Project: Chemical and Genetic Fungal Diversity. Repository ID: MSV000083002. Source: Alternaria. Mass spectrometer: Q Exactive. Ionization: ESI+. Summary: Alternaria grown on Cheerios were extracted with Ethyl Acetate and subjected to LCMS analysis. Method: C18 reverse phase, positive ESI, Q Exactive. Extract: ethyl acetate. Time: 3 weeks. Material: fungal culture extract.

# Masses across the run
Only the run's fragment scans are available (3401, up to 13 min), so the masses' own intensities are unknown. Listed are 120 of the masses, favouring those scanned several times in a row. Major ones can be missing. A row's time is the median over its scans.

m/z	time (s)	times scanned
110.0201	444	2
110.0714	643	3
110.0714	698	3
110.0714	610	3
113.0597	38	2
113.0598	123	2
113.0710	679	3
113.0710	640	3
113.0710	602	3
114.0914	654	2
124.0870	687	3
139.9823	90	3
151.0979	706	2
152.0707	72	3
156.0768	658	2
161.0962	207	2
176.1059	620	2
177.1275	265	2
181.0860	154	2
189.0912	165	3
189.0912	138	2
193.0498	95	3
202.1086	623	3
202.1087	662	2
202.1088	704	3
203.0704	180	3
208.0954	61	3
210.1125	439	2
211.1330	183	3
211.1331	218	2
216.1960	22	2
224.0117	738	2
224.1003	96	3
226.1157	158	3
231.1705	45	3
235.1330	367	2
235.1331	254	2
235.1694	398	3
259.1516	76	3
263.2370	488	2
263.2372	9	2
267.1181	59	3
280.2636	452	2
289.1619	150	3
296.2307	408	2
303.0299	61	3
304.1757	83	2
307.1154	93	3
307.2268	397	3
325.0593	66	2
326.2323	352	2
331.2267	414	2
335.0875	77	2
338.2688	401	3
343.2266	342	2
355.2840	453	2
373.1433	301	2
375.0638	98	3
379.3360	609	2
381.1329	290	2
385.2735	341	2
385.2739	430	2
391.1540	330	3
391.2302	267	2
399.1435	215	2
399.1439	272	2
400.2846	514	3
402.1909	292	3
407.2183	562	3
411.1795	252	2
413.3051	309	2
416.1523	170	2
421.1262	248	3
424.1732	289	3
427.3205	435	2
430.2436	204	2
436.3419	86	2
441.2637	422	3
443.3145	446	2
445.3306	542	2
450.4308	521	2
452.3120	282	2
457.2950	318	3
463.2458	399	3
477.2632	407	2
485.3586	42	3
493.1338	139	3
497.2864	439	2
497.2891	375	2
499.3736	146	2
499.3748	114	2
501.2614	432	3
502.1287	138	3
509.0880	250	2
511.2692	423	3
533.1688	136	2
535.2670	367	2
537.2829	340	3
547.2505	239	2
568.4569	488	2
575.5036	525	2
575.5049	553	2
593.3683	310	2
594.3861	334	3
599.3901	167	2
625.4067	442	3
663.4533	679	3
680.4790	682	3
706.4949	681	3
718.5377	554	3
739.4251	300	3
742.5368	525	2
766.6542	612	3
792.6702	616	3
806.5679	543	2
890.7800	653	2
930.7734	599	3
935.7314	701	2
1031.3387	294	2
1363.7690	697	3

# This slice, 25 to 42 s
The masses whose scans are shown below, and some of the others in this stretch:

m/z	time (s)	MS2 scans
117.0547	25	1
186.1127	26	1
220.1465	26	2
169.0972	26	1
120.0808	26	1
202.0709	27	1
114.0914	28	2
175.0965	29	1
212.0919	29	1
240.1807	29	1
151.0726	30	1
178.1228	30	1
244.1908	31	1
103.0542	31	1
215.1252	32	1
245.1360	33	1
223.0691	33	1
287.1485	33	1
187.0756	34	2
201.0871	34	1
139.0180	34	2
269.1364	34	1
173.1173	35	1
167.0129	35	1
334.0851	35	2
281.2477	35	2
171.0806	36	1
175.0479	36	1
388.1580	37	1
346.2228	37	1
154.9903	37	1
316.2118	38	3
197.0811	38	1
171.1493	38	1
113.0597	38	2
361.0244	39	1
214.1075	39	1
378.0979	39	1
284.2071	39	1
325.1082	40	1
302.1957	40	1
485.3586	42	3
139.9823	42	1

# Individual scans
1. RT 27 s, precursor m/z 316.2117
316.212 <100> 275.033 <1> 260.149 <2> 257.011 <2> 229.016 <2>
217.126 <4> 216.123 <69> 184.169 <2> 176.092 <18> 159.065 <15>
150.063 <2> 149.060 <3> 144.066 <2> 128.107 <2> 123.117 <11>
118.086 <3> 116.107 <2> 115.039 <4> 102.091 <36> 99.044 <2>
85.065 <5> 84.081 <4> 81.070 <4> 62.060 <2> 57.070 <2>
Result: [M+H]+ of C16H29NO5; best candidate, uncertain: COC(=O)CCC(=O)OCCN1C(C)(C)CC(O)CC1(C)C. Confidence 0.63.
Chance of each structure for C16H29NO5 [M+H]+: COC(=O)CCC(=O)OCCN1C(C)(C)CC(O)CC1(C)C (0.63) | C=C(CC(=O)OC)OOCCN1C(C)(C)CC(O)CC1(C)C (0.06) | COC(=O)CCC(=O)OCCN1C(C)(C)CCC(O)C1(C)C (0.03) | none of these (0.28)
Peak assignments: 316.212 precursor | 216.123 C10H18NO4+ | 176.092 C7H14NO4+ | 159.065 C7H11O4+ | 149.060 C9H9O2+ | 123.117 C9H15+ | 118.086 C5H12NO2+ | 115.039 C5H7O3+ | 102.091 C5H12NO+ | 85.065 C5H9O+ | 84.081 C5H10N+ | 81.070 C6H9+

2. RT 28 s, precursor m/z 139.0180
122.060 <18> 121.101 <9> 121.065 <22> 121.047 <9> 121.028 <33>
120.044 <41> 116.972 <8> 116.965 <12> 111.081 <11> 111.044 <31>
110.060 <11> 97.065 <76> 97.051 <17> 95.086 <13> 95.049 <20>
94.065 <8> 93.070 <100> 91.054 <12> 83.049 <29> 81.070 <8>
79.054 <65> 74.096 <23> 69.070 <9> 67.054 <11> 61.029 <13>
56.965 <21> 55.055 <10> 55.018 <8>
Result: Small ions: 61.029 C2H5O2+.

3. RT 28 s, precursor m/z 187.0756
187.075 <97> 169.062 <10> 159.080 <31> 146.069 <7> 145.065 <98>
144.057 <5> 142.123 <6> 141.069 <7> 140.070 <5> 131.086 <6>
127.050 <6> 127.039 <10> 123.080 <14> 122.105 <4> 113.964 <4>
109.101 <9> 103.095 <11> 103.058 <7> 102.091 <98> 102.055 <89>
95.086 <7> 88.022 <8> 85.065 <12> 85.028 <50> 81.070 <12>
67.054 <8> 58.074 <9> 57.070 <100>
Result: Best ion formula, uncertain: C12H11O2+.

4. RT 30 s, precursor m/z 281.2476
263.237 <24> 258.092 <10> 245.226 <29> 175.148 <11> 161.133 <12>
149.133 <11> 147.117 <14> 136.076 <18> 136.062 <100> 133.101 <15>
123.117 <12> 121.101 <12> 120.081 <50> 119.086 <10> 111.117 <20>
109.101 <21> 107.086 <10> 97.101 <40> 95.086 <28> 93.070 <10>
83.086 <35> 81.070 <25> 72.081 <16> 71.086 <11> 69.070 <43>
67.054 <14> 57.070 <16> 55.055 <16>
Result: Precursor loses H2O to 263.237, 2 H2O to 245.226. Small ions: 149.133 C11H17+, 123.117 C9H15+, 121.101 C9H13+, 111.117 C8H15+, 109.101 C8H13+, 107.086 C8H11+, 97.101 C7H13+, 95.086 C7H11+, 93.070 C7H9+, 83.086 C6H11+, 81.070 C6H9+, 72.081 C4H10N+, 71.086 C5H11+, 69.070 C5H9+, 67.054 C5H7+, 57.070 C4H9+, 55.055 C4H7+.

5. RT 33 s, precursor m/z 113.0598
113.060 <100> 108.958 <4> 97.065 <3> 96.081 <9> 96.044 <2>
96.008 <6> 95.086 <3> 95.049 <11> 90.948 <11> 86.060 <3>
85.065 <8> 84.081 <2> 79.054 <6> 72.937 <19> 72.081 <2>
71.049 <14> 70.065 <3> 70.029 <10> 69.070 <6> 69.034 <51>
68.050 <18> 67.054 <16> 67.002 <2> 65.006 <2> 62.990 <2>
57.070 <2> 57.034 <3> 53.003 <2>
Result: The ion is C6H9O2+. Confidence 1.00.
Chance of each structure for C6H10O3 [M+H-H2O]+: (Hydroxyethyl)methacrylate, C=C(C)C(=O)OCCO (0.14) | none of these (0.86)
Peak assignments: 113.060 precursor | 95.049 C6H7O+ | 85.065 C5H9O+ | 71.049 C4H7O+ | 69.070 C5H9+ | 69.034 C4H5O+ | 67.054 C5H7+ | 57.070 C4H9+ | 57.034 C3H5O+

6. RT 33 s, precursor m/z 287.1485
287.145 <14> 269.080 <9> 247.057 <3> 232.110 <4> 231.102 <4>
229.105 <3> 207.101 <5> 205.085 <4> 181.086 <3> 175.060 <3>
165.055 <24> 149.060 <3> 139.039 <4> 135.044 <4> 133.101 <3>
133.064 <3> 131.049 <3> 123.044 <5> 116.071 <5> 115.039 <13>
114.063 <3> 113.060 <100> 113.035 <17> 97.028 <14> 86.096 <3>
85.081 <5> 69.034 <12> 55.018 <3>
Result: Best ion formula, uncertain: C14H23O6+. Confidence 0.58.
Chance of each structure for C14H22O6 [M+H]+: C=C(C)C(=O)OCCOCCOCCOC(=O)C(=C)C (0.53) | none of these (0.47)
Peak assignments: 207.101 C12H15O3+ | 135.044 C8H7O2+ | 123.044 C7H7O2+ | 115.039 C5H7O3+ | 113.060 C6H9O2+ | 97.028 C5H5O2+ | 69.034 C4H5O+

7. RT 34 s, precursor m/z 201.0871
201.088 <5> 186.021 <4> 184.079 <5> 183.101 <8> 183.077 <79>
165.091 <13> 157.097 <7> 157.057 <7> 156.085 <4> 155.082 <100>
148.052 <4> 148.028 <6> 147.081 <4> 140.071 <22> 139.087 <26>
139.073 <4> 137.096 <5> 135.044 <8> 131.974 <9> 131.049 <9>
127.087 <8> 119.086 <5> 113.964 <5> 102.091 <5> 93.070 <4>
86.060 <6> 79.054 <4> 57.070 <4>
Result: Ion C8H13N2O4+, likely [M+H]+ of C8H12N2O4; structure open. Confidence 0.75.
Peak assignments: 201.088 precursor | 183.077 C8H11N2O3+ | 157.097 C7H13N2O2+ | 155.082 C7H11N2O2+ | 140.071 C7H10NO2+ | 139.087 C7H11N2O+ | 127.087 C6H11N2O+ | 102.091 C5H12NO+ | 93.070 C7H9+ | 86.060 C4H8NO+ | 79.054 C6H7+ | 57.070 C4H9+

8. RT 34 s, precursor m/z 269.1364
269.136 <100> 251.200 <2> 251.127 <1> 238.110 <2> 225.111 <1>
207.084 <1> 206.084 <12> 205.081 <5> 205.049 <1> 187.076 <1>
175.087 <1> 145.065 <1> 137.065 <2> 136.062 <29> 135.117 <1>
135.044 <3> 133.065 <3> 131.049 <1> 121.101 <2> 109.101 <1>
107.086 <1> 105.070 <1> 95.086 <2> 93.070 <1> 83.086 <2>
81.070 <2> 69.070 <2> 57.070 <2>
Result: Best ion formula, uncertain: C12H22NaO5+. This spectrum alone may not be enough to confirm it.

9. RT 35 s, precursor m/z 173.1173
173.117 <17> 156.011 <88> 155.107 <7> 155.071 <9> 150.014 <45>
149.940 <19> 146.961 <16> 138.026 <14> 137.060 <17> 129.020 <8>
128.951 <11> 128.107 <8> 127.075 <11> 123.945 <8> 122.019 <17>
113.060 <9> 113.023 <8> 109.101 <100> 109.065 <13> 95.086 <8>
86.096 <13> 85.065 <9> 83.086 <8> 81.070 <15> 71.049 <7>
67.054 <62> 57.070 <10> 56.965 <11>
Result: Precursor loses C2H6O to 127.075, CH2O2 + H2O to 109.101. Small ions: 155.107 C9H15O2+, 128.107 C7H14NO+, 127.075 C7H11O2+, 113.060 C6H9O2+, 109.101 C8H13+, 95.086 C7H11+, 85.065 C5H9O+, 83.086 C6H11+, 81.070 C6H9+, 71.049 C4H7O+, 67.054 C5H7+, 57.070 C4H9+.

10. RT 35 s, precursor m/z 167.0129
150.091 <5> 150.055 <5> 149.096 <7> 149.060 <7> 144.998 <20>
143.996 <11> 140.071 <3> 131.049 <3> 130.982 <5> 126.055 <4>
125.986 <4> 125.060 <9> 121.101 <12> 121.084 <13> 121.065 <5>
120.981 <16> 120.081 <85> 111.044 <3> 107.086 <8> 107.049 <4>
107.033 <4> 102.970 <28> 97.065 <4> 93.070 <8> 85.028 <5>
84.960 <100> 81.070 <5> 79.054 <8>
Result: Likely calcium adduct ion: CaC5H7N2O2+. A better scan would help confirm this. Confidence 0.84.

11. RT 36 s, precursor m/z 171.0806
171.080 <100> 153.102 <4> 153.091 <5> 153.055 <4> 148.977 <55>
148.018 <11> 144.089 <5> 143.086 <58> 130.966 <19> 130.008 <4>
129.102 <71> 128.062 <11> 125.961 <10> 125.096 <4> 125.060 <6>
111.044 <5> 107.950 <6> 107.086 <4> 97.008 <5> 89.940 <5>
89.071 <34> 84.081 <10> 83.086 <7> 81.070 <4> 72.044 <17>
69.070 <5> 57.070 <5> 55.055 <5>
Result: Precursor loses CO to 143.086. Small ions: 143.086 C11H11+, 107.086 C8H11+.

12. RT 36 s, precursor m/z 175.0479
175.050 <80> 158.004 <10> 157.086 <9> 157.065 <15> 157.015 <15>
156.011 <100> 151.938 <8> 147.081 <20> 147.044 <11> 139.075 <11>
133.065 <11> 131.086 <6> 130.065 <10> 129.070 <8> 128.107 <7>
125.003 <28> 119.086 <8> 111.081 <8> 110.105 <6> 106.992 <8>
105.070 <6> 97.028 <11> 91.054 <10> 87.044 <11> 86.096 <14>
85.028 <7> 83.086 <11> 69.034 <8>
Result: Small ions: 97.028 C5H5O2+, 85.028 C4H5O2+, 69.034 C4H5O+.

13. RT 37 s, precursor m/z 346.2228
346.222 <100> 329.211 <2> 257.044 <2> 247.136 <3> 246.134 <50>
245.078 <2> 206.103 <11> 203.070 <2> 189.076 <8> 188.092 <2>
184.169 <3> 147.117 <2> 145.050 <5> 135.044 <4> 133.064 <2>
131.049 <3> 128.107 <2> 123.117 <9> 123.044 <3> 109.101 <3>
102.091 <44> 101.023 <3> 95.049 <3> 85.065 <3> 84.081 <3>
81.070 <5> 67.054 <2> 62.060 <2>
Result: Ion C17H32NO6+, likely [M+H]+ of C17H31NO6; structure open. Confidence 0.98.
Chance of each structure for C17H31NO6 [M+H]+: CC1(C)CC(O)CC(C)(C)N1CCOC(=O)CCC(=O)OCCO (in silico) (0.16) | COC(=O)CC(OCCN1C(C)(C)CC(O)CC1(C)C)C(=O)OC (0.03) | none of these (0.81)
Peak assignments: 346.222 precursor | 246.134 C11H20NO5+ | 206.103 C8H16NO5+ | 189.076 C8H13O5+ | 188.092 C8H14NO4+ | 184.169 C11H22NO+ | 145.050 C6H9O4+ | 135.044 C8H7O2+ | 133.064 C9H9O+ | 131.049 C9H7O+ | 128.107 C7H14NO+ | 123.117 C9H15+ | 123.044 C7H7O2+ | 109.101 C8H13+ | 102.091 C5H12NO+ | 101.023 C4H5O3+ | 95.049 C6H7O+ | 85.065 C5H9O+ | 84.081 C5H10N+ | 81.070 C6H9+

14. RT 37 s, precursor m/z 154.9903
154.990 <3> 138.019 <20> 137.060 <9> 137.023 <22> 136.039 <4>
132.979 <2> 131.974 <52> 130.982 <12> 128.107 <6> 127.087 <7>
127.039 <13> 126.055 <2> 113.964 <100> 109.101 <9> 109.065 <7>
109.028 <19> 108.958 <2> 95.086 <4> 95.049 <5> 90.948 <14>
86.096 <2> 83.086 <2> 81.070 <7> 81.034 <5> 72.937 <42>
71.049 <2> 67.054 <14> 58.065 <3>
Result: Likely iron adduct ion: FeC4H7N2O+. Confidence 0.93.

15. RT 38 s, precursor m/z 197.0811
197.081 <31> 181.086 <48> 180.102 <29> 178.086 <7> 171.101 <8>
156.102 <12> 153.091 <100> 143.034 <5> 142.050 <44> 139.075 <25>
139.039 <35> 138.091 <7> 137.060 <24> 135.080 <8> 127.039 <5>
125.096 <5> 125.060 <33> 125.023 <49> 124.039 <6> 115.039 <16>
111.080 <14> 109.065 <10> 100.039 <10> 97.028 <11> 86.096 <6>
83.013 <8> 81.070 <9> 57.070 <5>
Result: The ion is C10H13O4+. Confidence 0.99.
Peak assignments: 197.081 precursor | 153.091 C9H13O2+ | 143.034 C6H7O4+ | 139.075 C8H11O2+ | 139.039 C7H7O3+ | 137.060 C8H9O2+ | 135.080 C9H11O+ | 127.039 C6H7O3+ | 125.096 C8H13O+ | 125.060 C7H9O2+ | 125.023 C6H5O3+ | 115.039 C5H7O3+ | 111.080 C7H11O+ | 109.065 C7H9O+ | 97.028 C5H5O2+ | 83.013 C4H3O2+ | 81.070 C6H9+ | 57.070 C4H9+

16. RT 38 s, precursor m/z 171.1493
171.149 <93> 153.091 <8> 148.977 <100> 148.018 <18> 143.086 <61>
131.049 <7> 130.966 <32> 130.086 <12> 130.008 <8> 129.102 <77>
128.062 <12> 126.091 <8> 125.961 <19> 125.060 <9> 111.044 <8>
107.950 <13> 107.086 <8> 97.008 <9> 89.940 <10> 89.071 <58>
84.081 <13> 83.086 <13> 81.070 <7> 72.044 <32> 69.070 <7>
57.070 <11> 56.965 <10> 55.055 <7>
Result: Ion C9H19N2O+, likely [M+H]+ of C9H18N2O; structure open.

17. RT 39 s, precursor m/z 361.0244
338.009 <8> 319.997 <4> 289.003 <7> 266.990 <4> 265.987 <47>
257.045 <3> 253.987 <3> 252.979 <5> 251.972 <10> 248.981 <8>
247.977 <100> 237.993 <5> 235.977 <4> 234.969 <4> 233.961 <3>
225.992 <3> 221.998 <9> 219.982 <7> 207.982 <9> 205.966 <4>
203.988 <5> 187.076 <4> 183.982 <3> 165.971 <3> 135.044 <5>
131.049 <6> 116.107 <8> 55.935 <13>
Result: Likely inorganic or metal-containing ion. Confidence 0.80.

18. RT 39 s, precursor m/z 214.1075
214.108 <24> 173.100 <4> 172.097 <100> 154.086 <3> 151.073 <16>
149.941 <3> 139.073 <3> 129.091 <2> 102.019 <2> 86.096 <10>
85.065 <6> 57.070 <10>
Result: The ion is C10H16NO4+. Confidence 1.00.
Peak assignments: 214.108 precursor | 172.097 C8H14NO3+ | 86.096 C5H12N+ | 85.065 C5H9O+ | 57.070 C4H9+

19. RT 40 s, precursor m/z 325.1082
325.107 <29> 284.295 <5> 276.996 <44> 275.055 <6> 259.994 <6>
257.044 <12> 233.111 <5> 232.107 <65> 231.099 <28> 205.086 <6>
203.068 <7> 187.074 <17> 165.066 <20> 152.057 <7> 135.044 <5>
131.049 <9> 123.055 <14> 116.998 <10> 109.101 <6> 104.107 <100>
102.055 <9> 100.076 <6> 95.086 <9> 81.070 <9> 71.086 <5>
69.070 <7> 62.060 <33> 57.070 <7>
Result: Small ions: 123.055 C6H7N2O+, 109.101 C8H13+, 104.107 C5H14NO+, 102.055 C4H8NO2+, 100.076 C5H10NO+, 95.086 C7H11+, 81.070 C6H9+, 69.070 C5H9+, 62.060 C2H8NO+, 57.070 C4H9+.

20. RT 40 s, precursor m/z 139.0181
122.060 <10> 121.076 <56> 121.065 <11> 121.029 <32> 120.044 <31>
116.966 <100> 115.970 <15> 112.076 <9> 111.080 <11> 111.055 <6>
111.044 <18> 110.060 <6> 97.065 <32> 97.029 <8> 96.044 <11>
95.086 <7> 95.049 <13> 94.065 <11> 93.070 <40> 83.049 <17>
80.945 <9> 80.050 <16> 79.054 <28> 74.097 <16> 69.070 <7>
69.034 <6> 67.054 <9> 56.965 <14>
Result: Unassigned.

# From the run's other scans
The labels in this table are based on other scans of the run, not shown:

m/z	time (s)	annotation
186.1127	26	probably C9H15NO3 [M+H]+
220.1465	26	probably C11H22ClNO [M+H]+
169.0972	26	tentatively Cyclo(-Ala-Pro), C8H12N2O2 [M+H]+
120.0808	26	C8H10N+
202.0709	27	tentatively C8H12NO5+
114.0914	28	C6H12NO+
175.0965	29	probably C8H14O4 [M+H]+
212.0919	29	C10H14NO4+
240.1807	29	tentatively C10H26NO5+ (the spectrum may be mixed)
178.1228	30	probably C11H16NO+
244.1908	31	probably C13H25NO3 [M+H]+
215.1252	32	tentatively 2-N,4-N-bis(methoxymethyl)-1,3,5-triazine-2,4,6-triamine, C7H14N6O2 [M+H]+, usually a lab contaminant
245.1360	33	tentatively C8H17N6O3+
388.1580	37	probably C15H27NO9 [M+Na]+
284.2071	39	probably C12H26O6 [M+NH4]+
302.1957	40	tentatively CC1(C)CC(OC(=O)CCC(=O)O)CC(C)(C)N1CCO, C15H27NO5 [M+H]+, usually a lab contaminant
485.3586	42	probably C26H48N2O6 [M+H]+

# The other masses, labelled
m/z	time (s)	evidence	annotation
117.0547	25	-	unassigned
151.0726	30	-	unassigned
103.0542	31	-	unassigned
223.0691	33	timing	probably [M+Na]+ of the molecule that gives 201.0871 (C8H12N2O4)
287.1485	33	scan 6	tentatively C14H23O6+
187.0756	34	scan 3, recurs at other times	tentatively C12H11O2+ (perhaps background, or a peak's tail)
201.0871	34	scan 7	probably C8H12N2O4 [M+H]+
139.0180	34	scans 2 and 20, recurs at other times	unassigned (perhaps background, or a peak's tail)
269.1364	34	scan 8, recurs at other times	tentatively C12H22NaO5+ (perhaps background, or a peak's tail)
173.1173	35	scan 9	unassigned
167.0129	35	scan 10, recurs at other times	probably a calcium adduct ion (perhaps background, or a peak's tail)
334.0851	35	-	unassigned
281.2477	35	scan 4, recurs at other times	unassigned (perhaps background, or a peak's tail)
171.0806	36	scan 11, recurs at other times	unassigned (perhaps background, or a peak's tail)
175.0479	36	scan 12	unassigned
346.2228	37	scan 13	probably C17H31NO6 [M+H]+
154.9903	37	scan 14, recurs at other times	probably an iron adduct ion (perhaps background, or a peak's tail)
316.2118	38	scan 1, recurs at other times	tentatively COC(=O)CCC(=O)OCCN1C(C)(C)CC(O)CC1(C)C, C16H29NO5 [M+H]+, usually a lab contaminant (perhaps background, or a peak's tail)
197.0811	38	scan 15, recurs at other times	C10H13O4+ (perhaps background, or a peak's tail)
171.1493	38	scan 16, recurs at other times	probably C9H18N2O [M+H]+ (perhaps background, or a peak's tail)
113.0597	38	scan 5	C6H9O2+
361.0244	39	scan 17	probably an inorganic or metal-containing ion
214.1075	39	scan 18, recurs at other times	C10H16NO4+ (perhaps background, or a peak's tail)
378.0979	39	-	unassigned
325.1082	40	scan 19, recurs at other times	unassigned (perhaps background, or a peak's tail)
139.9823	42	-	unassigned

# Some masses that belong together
- At 34 s, 2 masses probably come from one molecule, C8H12N2O4: 201.0871 [M+H]+ and 223.0691 [M+Na]+.